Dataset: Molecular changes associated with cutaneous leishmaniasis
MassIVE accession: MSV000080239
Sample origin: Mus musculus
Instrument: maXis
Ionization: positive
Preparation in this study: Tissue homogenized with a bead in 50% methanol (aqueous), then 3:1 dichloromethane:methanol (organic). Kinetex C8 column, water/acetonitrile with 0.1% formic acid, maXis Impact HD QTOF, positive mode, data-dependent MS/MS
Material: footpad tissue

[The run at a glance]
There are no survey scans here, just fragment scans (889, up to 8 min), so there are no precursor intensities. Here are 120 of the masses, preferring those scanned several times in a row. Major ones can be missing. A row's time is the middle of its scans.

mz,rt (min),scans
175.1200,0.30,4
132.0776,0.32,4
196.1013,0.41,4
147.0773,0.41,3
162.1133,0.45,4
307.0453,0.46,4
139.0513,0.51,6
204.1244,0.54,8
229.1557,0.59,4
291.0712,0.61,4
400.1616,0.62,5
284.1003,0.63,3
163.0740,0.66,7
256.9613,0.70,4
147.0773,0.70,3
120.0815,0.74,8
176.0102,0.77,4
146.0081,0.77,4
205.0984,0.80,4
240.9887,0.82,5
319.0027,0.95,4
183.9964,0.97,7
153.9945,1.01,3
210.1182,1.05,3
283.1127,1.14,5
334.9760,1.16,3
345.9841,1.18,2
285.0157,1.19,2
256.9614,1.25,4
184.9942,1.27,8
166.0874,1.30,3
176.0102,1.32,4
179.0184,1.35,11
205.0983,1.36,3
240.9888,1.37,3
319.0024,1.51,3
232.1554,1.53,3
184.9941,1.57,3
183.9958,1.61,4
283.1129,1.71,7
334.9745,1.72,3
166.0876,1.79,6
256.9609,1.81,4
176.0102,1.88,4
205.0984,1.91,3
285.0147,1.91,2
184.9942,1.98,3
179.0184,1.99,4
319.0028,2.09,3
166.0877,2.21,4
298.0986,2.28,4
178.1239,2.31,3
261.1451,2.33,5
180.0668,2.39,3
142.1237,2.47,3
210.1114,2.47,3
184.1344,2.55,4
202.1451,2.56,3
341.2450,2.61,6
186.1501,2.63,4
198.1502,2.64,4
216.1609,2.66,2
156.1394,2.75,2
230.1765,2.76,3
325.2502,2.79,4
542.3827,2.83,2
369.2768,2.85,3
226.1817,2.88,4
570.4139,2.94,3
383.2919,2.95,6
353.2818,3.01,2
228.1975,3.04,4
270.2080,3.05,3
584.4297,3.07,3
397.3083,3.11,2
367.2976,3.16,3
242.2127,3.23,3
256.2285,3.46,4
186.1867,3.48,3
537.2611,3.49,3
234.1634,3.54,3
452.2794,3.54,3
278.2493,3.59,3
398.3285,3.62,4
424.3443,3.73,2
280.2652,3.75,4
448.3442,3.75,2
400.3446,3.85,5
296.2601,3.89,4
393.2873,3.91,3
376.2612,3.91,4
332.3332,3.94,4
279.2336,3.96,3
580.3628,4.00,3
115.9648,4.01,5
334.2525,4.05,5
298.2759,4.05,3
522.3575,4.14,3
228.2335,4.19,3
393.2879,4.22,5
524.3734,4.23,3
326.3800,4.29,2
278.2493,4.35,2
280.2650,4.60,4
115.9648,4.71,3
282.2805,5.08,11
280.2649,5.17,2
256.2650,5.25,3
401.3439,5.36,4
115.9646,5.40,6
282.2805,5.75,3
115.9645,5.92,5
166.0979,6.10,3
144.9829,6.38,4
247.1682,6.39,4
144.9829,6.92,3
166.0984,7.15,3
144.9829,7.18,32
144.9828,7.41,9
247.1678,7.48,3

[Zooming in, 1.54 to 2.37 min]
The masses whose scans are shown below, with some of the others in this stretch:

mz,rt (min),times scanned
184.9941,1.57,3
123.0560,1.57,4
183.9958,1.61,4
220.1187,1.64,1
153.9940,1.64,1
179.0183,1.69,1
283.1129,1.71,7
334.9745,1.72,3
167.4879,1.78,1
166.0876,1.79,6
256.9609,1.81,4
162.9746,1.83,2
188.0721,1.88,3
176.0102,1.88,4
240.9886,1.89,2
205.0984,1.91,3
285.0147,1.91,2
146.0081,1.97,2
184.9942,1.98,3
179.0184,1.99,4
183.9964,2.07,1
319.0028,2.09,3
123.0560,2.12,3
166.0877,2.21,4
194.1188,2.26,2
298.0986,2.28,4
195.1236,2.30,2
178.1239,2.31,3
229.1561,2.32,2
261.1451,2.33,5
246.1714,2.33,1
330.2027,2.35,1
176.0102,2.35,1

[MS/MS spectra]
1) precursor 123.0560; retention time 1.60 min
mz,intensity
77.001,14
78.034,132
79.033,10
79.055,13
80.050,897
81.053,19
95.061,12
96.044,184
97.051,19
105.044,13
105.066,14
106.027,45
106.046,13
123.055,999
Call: Composition C6H7N2O+; not identified further. Likely class: Pyridines and derivatives.
Peak formulas, by exact mass: 78.034 = C5H4N+ loss of CH3NO; 80.050 = C5H6N+ loss of HNCO; 96.044 = C5H6NO+ loss of HCN; 123.055 = C6H7N2O+ (precursor)

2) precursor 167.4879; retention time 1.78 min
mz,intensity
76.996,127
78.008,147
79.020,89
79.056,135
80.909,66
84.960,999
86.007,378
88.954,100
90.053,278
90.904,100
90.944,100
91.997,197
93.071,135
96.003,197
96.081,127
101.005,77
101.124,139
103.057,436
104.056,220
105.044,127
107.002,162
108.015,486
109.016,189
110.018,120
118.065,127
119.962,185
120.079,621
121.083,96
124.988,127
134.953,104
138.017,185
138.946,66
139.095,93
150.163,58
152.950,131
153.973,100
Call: No confident formula. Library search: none.

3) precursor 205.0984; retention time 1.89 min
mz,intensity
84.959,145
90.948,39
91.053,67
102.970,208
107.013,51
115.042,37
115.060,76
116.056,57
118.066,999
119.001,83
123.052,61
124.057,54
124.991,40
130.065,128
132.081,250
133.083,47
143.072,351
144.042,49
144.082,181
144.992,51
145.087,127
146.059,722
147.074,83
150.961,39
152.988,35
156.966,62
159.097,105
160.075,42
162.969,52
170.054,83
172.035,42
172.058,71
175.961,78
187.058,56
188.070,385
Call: Composition C11H13N2O2+; not identified further.
Peak formulas, by exact mass: 118.066 = C8H8N+ loss of C3H5NO2; 130.065 = C9H8N+ loss of C2H5NO2; 132.081 = C9H10N+ loss of C2H3NO2; 144.082 = C10H10N+ loss of CH3NO2; 146.059 = C9H8NO+ loss of C2H5NO; 160.075 = C10H10NO+ loss of CH3NO; 188.070 = C11H10NO2+ loss of NH3

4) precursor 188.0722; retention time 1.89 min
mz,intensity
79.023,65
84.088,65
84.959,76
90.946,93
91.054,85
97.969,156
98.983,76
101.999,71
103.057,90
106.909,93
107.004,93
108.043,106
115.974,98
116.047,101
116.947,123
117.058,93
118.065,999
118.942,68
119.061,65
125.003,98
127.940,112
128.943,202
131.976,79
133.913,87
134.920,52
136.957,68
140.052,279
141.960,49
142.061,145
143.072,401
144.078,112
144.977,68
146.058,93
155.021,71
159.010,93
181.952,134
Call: Composition C11H10NO2+; not identified further.
Peak formulas, by exact mass: 91.054 = C7H7+ loss of C4H3NO2; 108.043 = C6H6NO+ loss of C5H4O; 118.065 = C8H8N+ loss of C3H2O2

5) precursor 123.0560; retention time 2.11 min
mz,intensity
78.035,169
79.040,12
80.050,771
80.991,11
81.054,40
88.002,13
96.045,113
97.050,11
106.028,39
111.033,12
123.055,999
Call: Composition C6H7N2O+; not identified further.
Peak formulas, by exact mass: 78.035 = C5H4N+ loss of CH3NO; 80.050 = C5H6N+ loss of HNCO; 96.045 = C5H6NO+ loss of HCN; 106.028 = C6H4NO+ loss of NH3; 123.055 = C6H7N2O+ (precursor)

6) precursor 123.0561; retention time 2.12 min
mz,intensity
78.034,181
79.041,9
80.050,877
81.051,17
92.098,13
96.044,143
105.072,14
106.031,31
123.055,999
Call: Composition C6H7N2O+; not identified further.
Peak formulas, by exact mass: 78.034 = C5H4N+ loss of CH3NO; 80.050 = C5H6N+ loss of HNCO; 96.044 = C5H6NO+ loss of HCN; 123.055 = C6H7N2O+ (precursor)

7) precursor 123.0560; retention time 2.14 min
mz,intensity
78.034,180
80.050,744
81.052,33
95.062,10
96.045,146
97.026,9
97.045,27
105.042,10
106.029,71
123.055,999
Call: Best structure, with high confidence: Nicotinamide, NC(=O)c1cccnc1 (C6H6N2O, [M+H]+). Likely class: Pyridines and derivatives.
Peak formulas, by exact mass: 78.034 = C5H4N+ loss of CH3NO; 80.050 = C5H6N+ loss of HNCO; 96.045 = C5H6NO+ loss of HCN; 106.029 = C6H4NO+ loss of NH3; 123.055 = C6H7N2O+ (precursor)
Chance of each structure for C6H6N2O [M+H]+: Nicotinamide, NC(=O)c1cccnc1 (0.91); other (0.09)

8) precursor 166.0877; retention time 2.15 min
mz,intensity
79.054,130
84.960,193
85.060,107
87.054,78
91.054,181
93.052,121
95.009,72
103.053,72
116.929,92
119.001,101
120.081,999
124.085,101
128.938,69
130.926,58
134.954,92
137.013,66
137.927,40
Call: C9H12NO2+; most likely C9H11NO2 as [M+H]+. No structure assigned.
Peak formulas, by exact mass: 79.054 = C6H7+ loss of C3H5NO2; 91.054 = C7H7+ loss of C2H5NO2; 103.053 = C8H7+ loss of CH5NO2; 120.081 = C8H10N+ loss of CH2O2
Chance of each structure for C9H11NO2 [M+H]+: Phenylalanine, NC(Cc1ccccc1)C(=O)O (0.29); 2,3,5,6-tetrahydro-1H-indole-2-carboxylic acid, O=C(O)C1CC2=CCCC=C2N1 (0.04); other (0.67)

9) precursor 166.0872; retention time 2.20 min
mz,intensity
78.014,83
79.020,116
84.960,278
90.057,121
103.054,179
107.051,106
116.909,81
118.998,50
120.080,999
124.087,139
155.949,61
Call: C9H12NO2+; most likely C9H11NO2 as [M+H]+. No structure assigned.
Peak formulas, by exact mass: 103.054 = C8H7+ loss of CH5NO2; 107.051 = C7H7O+ loss of C2H5NO; 120.080 = C8H10N+ loss of CH2O2

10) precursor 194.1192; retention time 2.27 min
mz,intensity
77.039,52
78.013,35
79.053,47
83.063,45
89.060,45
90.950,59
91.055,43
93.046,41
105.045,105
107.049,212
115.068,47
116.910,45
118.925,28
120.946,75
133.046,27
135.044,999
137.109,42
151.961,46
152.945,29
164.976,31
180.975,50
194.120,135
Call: Composition C11H16NO2+; not identified further.
Peak formulas, by exact mass: 77.039 = C6H5+ loss of C5H11NO2; 79.053 = C6H7+ loss of C5H9NO2; 91.055 = C7H7+ loss of C4H9NO2; 107.049 = C7H7O+ loss of C4H9NO; 135.044 = C8H7O2+ loss of C3H9N; 194.120 = C11H16NO2+ (precursor)

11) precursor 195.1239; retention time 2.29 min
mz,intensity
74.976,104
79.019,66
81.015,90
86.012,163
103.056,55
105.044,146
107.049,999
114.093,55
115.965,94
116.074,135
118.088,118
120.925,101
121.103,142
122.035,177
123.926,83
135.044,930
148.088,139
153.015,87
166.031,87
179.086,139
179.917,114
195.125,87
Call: By mass alone: 121.103 C9H13+, 118.088 C5H12NO2+. No confident formula. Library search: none.

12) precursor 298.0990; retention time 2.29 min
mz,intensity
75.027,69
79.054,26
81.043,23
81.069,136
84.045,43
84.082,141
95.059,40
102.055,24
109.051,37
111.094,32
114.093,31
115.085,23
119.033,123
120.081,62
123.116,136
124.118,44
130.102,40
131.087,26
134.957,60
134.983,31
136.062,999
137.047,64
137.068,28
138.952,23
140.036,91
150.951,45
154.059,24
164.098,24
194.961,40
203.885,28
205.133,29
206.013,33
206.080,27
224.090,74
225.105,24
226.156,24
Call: C11H16N5O3S+; most likely C11H15N5O3S as [M+H]+. No structure assigned. Likely class: 5'-deoxyribonucleosides.
Peak formulas, by exact mass: 75.027 = C3H7S+; 81.069 = C6H9+; 84.045 = C4H6NO+; 84.082 = C5H10N+; 120.081 = C8H10N+ loss of C3H6N4O3S; 136.062 = C5H6N5+ loss of C6H10O3S; 137.047 = C5H5N4O+ loss of C6H11NO2S; 140.036 = C6H6NO3+ loss of C5H10N4S
Chance of each structure for C11H15N5O3S [M+H]+: 5'-methylthioadenosine, CSCC1OC(n2cnc3c(N)ncnc32)C(O)C1O (0.21); CSC1C(O)C(CO)OC1n1cnc2c(N)ncnc21 (0.04); CC1(n2cnc3c(N)ncnc32)OC(CO)C(O)C1S (0.03); other (0.72)

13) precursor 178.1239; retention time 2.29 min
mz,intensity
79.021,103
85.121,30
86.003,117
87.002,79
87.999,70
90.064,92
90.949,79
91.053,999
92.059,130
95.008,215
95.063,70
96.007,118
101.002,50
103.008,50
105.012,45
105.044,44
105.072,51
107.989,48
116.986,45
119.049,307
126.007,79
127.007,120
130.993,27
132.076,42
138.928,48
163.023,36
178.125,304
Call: Best ion formula, uncertain: C11H16NO+.
Peak formulas, by exact mass: 91.053 = C7H7+ loss of C4H9NO; 105.072 = C8H9+ loss of C3H7NO; 119.049 = C8H7O+ loss of C3H9N; 178.125 = C11H16NO+ (precursor)

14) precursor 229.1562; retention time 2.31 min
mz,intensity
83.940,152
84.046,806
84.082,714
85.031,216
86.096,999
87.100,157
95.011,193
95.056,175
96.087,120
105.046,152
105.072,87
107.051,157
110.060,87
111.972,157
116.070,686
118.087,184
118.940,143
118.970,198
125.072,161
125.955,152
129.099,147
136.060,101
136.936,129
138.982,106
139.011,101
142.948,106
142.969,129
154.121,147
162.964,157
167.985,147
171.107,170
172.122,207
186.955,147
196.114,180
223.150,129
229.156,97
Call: C11H21N2O3+; most likely C11H20N2O3 as [M+H]+. No structure assigned.
Peak formulas, by exact mass: 84.046 = C4H6NO+ loss of C7H15NO2; 84.082 = C5H10N+ loss of C6H11NO3; 86.096 = C5H12N+ loss of C6H9NO3; 105.046 = C6H5N2+; 105.072 = C8H9+; 107.051 = C7H7O+; 110.060 = C6H8NO+ loss of C5H13NO2; 116.070 = C5H10NO2+ loss of C6H11NO; 118.087 = C5H12NO2+ loss of C6H9NO; 125.072 = C6H9N2O+ loss of C5H12O2; 229.156 = C11H21N2O3+ (precursor)

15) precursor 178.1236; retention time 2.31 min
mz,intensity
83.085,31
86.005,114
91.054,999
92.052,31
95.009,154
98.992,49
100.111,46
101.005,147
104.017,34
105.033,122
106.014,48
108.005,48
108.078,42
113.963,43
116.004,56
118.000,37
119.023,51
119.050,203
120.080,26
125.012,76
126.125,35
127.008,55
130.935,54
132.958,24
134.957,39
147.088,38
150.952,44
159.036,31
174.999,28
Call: Composition C11H16NO+; not identified further.
Peak formulas, by exact mass: 91.054 = C7H7+ loss of C4H9NO; 105.033 = C7H5O+ loss of C4H11N; 119.050 = C8H7O+ loss of C3H9N

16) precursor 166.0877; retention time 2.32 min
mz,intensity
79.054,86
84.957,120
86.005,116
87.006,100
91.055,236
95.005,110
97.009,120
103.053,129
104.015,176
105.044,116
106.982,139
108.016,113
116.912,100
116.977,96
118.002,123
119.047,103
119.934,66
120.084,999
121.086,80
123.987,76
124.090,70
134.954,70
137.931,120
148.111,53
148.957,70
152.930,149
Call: C9H12NO2+; most likely C9H11NO2 as [M+H]+. No structure assigned.

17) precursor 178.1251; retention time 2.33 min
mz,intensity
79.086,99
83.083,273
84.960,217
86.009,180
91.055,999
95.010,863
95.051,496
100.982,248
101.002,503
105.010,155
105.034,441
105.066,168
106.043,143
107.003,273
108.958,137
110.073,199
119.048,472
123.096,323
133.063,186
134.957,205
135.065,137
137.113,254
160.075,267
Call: Composition C11H16NO+; not identified further. This scan alone may not settle the call.

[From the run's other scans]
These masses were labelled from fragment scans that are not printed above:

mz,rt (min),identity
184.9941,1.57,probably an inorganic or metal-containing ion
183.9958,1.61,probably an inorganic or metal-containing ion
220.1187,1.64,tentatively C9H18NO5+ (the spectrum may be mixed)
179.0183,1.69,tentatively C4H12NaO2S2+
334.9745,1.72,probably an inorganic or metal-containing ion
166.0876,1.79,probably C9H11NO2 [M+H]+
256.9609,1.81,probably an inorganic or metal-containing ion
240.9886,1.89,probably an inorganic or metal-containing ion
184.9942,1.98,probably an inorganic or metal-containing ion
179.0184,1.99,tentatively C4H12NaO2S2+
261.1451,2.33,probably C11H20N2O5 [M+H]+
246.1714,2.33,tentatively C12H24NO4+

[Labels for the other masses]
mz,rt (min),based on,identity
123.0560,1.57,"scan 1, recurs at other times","C6H7N2O+ (perhaps background, or a peak's tail)"
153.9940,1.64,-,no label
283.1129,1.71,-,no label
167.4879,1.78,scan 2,no label
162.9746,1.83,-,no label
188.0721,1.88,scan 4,C11H10NO2+
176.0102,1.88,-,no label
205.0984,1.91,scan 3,C11H13N2O2+
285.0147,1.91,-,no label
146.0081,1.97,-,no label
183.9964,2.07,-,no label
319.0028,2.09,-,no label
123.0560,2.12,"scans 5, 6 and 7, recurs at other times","Nicotinamide, C6H6N2O [M+H]+ (perhaps background, or a peak's tail)"
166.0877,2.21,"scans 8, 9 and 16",probably C9H11NO2 [M+H]+
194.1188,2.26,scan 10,C11H16NO2+
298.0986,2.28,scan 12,probably C11H15N5O3S [M+H]+
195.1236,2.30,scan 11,no label
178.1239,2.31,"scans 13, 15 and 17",tentatively C11H16NO+
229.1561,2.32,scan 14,probably C11H20N2O3 [M+H]+
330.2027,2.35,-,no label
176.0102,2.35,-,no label